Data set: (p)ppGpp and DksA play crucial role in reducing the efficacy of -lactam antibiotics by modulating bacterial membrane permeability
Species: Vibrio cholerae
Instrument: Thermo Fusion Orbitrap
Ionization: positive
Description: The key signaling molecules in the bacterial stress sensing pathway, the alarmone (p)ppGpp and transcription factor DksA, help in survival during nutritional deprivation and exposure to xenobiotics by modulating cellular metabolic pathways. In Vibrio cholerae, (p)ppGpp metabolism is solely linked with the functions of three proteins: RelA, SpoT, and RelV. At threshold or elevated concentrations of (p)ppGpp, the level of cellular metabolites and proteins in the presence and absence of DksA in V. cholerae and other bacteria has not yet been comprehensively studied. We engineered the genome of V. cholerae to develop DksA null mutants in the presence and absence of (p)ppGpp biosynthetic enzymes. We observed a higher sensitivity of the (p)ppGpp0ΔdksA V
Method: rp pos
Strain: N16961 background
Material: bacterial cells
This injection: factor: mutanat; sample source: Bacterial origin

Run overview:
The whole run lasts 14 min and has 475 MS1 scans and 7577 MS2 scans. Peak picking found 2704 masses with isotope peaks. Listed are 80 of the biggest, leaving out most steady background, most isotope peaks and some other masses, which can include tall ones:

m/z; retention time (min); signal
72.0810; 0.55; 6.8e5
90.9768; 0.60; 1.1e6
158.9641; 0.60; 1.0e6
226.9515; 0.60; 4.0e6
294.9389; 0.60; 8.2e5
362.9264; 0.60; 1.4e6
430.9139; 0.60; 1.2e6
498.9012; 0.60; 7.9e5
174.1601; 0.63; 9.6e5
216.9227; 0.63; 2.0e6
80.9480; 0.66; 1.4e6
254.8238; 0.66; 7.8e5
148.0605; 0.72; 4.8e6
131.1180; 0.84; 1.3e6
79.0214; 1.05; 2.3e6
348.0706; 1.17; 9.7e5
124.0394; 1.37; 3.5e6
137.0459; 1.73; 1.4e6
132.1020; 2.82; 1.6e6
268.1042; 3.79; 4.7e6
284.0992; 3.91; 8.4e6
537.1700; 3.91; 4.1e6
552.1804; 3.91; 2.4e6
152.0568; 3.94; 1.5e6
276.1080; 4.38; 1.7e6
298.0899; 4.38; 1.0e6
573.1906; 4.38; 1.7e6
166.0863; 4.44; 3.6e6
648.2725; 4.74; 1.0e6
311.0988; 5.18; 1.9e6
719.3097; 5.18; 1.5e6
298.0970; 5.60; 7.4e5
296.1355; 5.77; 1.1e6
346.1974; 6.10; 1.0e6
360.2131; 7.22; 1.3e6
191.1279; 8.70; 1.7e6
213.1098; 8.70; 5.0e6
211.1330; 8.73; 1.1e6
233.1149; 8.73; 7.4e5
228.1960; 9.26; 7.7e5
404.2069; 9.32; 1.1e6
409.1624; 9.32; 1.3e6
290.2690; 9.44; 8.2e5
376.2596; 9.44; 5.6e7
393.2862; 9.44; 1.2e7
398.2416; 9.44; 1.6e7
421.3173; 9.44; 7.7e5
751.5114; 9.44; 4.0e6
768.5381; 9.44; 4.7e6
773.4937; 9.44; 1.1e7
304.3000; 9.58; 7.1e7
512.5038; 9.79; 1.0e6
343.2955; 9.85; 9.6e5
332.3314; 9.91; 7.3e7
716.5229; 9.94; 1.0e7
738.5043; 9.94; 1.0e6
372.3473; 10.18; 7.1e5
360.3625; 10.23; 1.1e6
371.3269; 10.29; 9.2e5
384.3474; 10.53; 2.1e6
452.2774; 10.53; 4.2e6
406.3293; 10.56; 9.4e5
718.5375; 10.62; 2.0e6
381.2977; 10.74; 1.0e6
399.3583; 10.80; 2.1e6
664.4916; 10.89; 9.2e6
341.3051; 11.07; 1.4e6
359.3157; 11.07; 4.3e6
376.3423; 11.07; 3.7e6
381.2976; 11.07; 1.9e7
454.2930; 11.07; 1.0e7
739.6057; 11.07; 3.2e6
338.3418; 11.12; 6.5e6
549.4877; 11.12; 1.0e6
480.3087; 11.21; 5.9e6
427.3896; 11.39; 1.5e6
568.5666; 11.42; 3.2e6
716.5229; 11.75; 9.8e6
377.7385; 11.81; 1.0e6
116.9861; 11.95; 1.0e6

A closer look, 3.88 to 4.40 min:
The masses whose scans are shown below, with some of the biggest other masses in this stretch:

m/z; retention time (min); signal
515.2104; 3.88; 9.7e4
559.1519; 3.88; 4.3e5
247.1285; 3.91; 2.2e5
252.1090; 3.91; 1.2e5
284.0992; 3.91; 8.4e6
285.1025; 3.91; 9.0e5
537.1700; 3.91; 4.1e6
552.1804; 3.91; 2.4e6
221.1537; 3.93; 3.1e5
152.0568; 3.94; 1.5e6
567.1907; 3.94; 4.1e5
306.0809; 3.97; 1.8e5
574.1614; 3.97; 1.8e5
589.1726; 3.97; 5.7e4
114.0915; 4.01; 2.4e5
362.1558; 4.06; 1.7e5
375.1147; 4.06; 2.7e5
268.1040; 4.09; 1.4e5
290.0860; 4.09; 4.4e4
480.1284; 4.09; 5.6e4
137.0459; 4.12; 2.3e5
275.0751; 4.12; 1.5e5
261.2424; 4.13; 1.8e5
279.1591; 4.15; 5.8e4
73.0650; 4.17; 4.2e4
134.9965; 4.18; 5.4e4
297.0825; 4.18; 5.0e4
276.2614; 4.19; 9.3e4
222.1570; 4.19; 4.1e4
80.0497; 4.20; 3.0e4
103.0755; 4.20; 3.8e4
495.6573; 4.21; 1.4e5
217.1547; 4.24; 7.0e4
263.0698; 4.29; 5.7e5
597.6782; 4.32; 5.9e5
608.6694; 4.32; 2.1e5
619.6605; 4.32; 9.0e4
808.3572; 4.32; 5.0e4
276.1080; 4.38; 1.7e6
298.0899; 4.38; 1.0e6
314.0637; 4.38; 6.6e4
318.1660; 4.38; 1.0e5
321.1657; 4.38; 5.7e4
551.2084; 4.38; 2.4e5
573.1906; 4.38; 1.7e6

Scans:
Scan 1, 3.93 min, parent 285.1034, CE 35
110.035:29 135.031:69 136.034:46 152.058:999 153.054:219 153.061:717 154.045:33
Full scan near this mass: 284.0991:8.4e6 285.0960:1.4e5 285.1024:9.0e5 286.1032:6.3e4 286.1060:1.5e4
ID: Likely formula C10H13N5O5 ([M+H]+, ion C10H14N5O5+). Confidence 0.82. Likely class: Purine nucleosides. The selected precursor is its M+1 isotope peak.

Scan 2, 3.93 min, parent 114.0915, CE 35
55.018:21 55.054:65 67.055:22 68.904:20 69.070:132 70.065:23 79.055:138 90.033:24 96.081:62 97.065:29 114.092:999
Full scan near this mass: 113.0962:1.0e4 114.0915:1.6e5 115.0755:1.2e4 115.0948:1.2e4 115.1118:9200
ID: Composition C6H12NO+; not identified further. Confidence 1.00.
Annotated peaks: 114.092 C6H12NO+ precursor; 97.065 C6H9O+ loss of NH3; 96.081 C6H10N+ loss of H2O; 79.055 C6H7+ loss of H2O + NH3; 70.065 C4H8N+ loss of C2H4O; 69.070 C5H9+ loss of CH3NO; 67.055 C5H7+ loss of CH5NO; 55.054 C4H7+ loss of C2H5NO; 55.018 C3H3O+ loss of C3H9N

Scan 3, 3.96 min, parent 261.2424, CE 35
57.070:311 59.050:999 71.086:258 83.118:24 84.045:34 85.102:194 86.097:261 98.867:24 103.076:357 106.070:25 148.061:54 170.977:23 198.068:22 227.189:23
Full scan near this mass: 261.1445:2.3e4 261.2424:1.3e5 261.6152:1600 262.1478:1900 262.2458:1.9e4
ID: Ion C15H33O3+; neutral C15H32O3, RDBE 0; structure open.
Annotated peaks: 103.076 C5H11O2+; 85.102 C6H13+; 71.086 C5H11+; 59.050 C3H7O+; 57.070 C4H9+

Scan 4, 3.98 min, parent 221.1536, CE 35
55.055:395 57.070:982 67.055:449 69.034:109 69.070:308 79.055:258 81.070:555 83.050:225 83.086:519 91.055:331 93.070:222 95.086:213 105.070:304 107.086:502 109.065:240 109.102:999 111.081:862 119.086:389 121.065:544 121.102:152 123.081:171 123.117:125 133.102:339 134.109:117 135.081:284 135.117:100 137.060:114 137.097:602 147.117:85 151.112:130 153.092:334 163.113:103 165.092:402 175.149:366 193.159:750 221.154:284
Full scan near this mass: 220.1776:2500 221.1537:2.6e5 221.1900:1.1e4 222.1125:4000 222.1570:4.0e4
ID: Composition C14H21O2+; not identified further. Confidence 1.00.
Annotated peaks: 221.154 C14H21O2+ precursor; 193.159 C13H21O+ loss of CO; 175.149 C13H19+ loss of CH2O2; 165.092 C10H13O2+ loss of C4H8; 163.113 C11H15O+ loss of C3H6O; 153.092 C9H13O2+ loss of C5H8; 151.112 C10H15O+ loss of C4H6O; 147.117 C11H15+ loss of C3H6O2; 137.097 C9H13O+ loss of C5H8O; 137.060 C8H9O2+ loss of C6H12; 135.117 C10H15+ loss of C4H6O2; 135.081 C9H11O+ loss of C5H10O; 134.109 C10H14+•; 133.102 C10H13+ loss of C4H8O2; 123.117 C9H15+ loss of C5H6O2; 123.081 C8H11O+ loss of C6H10O; 121.102 C9H13+; 121.065 C8H9O+; 119.086 C9H11+; 111.081 C7H11O+; 109.102 C8H13+; 109.065 C7H9O+; 107.086 C8H11+; 105.070 C8H9+; 95.086 C7H11+; 93.070 C7H9+; 91.055 C7H7+; 83.086 C6H11+; 83.050 C5H7O+; 81.070 C6H9+; 79.055 C6H7+; 69.070 C5H9+; 69.034 C4H5O+; 67.055 C5H7+; 57.070 C4H9+; 55.055 C4H7+

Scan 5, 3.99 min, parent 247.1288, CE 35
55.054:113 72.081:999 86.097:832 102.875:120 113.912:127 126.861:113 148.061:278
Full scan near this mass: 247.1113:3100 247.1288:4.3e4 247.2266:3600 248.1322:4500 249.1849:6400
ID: Composition C10H19N2O5+; not identified further. Confidence 1.00. Likely class: Carboxylic acids and derivatives.
Annotated peaks: 148.061 C5H10NO4+ loss of C5H9NO; 86.097 C5H12N+; 72.081 C4H10N+; 55.054 C4H7+

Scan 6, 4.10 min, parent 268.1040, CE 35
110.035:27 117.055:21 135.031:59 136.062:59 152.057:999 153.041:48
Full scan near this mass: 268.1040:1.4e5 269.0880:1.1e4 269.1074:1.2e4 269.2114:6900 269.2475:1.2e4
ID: [M+H]+ of 2'-Deoxyguanosine (C10H13N5O4); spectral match. N=c1nc(O)c2ncn(C3CC(O)C(CO)O3)c2[nH]1. (Nucleosides, nucleotides, and analogues / Purine nucleosides).
Annotated peaks: 153.041 C5H5N4O2+; 152.057 C5H6N5O+; 135.031 C5H3N4O+; 117.055 C5H9O3+; 110.035 C4H4N3O+

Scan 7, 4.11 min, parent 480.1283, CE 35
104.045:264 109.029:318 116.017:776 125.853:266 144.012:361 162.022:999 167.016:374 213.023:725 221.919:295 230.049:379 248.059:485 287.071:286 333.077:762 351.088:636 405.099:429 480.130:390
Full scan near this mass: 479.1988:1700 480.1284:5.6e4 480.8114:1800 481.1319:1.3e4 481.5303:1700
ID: Likely formula C17H25N3O11S ([M+H]+, ion C17H26N3O11S+). Confidence 0.92. Likely class: Carboxylic acids and derivatives.
Annotated peaks: 480.130 C17H26N3O11S+ precursor; 405.099 C15H21N2O9S+ loss of C2H5NO2; 351.088 C12H19N2O8S+; 333.077 C12H17N2O7S+; 287.071 C11H15N2O5S+; 248.059 C15H8N2O2+•; 230.049 C9H12NO4S+; 213.023 C9H9O4S+; 167.016 C8H7O2S+; 162.022 C5H8NO3S+; 144.012 C5H6NO2S+; 116.017 C4H6NOS+; 109.029 C6H5O2+

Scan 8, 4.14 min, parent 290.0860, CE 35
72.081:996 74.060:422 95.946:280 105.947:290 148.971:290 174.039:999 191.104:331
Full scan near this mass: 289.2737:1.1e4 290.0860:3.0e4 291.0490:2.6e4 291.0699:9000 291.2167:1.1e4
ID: Appears at about the same time as scan 6, and the two masses fit one molecule, C10H13N5O4, as [M+H]+ there and [M+Na]+ here. That would make the ion C10H13N5NaO4+.
Annotated peaks: 174.039 C5H5N5NaO+; 74.060 C3H8NO+; 72.081 C4H10N+

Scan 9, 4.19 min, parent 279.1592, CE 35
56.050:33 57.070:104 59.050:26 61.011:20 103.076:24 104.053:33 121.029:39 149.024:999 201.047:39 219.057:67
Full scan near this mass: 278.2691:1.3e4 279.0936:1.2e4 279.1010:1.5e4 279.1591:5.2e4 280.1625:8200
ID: Likely Dibutyl phthalate, CCCCOC(=O)c1ccccc1C(=O)OCCCC or a close isomer (C16H22O4, [M+H]+). Confidence 0.82. Likely class: Benzene and substituted derivatives.
Annotated peaks: 149.024 C8H5O3+; 57.070 C4H9+

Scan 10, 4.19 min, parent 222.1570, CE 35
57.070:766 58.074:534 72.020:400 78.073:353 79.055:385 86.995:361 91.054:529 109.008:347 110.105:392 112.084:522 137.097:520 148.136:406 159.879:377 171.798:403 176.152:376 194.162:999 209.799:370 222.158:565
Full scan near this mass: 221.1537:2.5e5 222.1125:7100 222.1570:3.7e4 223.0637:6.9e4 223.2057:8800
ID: Composition C14H21O2+; not identified further. The selected precursor is its M+1 isotope peak.

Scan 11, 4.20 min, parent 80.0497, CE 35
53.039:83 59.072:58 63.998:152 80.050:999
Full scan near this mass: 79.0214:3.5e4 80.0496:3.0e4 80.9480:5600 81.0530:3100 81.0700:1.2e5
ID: Tentative composition C5H6N+.

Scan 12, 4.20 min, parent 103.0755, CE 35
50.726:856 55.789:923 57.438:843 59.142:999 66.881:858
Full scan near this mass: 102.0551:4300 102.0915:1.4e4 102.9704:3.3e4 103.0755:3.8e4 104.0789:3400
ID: Tentative composition C5H11O2+. This scan alone may not settle the call. Much of the strong signal is not assigned to this ion. The spectrum may be mixed.

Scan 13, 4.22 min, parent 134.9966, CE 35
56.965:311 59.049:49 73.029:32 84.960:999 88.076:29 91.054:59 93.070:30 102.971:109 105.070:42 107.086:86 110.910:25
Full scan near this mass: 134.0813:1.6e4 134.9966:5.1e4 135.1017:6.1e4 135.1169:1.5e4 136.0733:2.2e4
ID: Likely inorganic or metal-containing ion. Confidence 0.80. The spectrum may be mixed.

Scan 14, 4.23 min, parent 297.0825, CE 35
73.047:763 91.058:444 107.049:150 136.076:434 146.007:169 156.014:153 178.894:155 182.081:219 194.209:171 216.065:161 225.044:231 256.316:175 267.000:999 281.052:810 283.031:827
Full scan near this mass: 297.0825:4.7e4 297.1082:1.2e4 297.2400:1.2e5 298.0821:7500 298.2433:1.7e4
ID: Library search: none. No formula scored well. The spectrum may be mixed.

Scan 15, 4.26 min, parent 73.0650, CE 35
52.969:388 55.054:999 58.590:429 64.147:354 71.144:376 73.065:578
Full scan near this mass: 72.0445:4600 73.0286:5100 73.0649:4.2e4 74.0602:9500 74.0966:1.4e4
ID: Composition C4H9O+; not identified further. This scan alone may not settle the call.

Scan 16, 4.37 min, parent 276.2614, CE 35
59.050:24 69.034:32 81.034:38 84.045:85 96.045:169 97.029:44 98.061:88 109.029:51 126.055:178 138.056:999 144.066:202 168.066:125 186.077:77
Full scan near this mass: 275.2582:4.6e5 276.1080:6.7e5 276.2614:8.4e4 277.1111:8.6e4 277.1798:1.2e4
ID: Tentative composition C16H35O3+. The selected precursor is its M+1 isotope peak. The spectrum may be mixed.

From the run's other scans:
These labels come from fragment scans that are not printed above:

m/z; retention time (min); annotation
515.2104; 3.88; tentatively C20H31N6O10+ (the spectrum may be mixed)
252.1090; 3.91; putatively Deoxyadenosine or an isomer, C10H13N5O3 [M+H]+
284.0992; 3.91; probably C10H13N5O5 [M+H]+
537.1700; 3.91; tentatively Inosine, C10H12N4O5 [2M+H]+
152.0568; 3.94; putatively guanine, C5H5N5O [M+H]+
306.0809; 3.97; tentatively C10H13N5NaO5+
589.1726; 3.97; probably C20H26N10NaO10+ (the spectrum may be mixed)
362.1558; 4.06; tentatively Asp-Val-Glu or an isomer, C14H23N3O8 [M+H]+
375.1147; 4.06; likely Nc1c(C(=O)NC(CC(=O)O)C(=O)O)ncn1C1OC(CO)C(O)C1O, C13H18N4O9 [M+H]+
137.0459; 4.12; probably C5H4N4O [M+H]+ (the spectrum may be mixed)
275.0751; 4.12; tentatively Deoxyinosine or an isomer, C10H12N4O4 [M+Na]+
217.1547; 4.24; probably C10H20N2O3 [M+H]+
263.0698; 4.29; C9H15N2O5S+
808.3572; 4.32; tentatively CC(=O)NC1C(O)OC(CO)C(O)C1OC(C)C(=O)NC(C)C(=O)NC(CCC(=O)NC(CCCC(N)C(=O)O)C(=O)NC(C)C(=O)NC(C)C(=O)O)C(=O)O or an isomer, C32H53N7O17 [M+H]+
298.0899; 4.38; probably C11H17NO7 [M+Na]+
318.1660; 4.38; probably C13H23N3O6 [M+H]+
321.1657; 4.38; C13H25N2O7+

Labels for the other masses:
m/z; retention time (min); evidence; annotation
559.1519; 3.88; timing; probably [2M+Na]+ of the molecule that gives 537.1700 (tentatively Inosine)
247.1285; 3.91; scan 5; C10H19N2O5+
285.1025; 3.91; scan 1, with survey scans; probably an isotope peak of 284.0992
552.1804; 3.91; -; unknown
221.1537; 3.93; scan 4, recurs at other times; C14H21O2+ (perhaps background, or a peak's tail)
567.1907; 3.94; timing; probably [2M+H]+ of the molecule that gives 284.0992 (C10H13N5O5)
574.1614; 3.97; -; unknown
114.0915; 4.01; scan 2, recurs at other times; C6H12NO+ (perhaps background, or a peak's tail)
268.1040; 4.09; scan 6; putatively 2'-Deoxyguanosine, C10H13N5O4 [M+H]+
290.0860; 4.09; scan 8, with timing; probably [M+Na]+ of the molecule that gives 268.1040 (putatively 2'-Deoxyguanosine)
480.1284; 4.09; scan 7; probably C17H25N3O11S [M+H]+
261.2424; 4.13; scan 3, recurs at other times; C15H33O3+ (perhaps background, or a peak's tail)
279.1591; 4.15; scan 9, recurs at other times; likely Dibutyl phthalate or an isomer, C16H22O4 [M+H]+, usually a lab contaminant (perhaps background, or a peak's tail)
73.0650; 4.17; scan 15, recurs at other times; probably C4H9O+ (perhaps background, or a peak's tail)
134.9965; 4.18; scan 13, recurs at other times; probably an inorganic or metal-containing ion (perhaps background, or a peak's tail)
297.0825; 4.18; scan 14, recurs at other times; unknown (perhaps background, or a peak's tail)
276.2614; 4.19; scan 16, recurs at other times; perhaps an isotope peak of C16H35O3+ (perhaps background, or a peak's tail)
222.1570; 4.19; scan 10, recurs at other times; perhaps an isotope peak of C14H21O2+ (perhaps background, or a peak's tail)
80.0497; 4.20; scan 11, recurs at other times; tentatively C5H6N+ (perhaps background, or a peak's tail)
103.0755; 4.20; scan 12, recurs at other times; tentatively C5H11O2+ (the spectrum may be mixed) (perhaps background, or a peak's tail)
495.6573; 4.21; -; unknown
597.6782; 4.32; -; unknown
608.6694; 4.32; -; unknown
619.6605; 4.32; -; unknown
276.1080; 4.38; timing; probably [M+H]+ of the molecule that gives 298.0899 (C11H17NO7)
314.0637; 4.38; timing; probably [M+K]+ of the molecule that gives 298.0899 (C11H17NO7)
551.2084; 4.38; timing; probably [2M+H]+ of the molecule that gives 298.0899 (C11H17NO7)
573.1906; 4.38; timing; probably [2M+Na]+ of the molecule that gives 298.0899 (C11H17NO7)

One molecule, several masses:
- At 3.91 min, 2 masses probably come from one molecule, tentatively Inosine (C10H12N4O5): 537.1700 [2M+H]+ and 559.1519 [2M+Na]+.
- At 3.91 min, 2 masses probably come from one molecule, C10H13N5O5: 284.0992 [M+H]+ and 567.1907 [2M+H]+.
- At 4.09 min, 2 masses probably come from one molecule, putatively 2'-Deoxyguanosine (C10H13N5O4): 268.1040 [M+H]+ and 290.0860 [M+Na]+.
- At 4.38 min, 5 masses probably come from one molecule, C11H17NO7: 298.0899 [M+Na]+, 276.1080 [M+H]+, 314.0637 [M+K]+, 551.2084 [2M+H]+ and 573.1906 [2M+Na]+.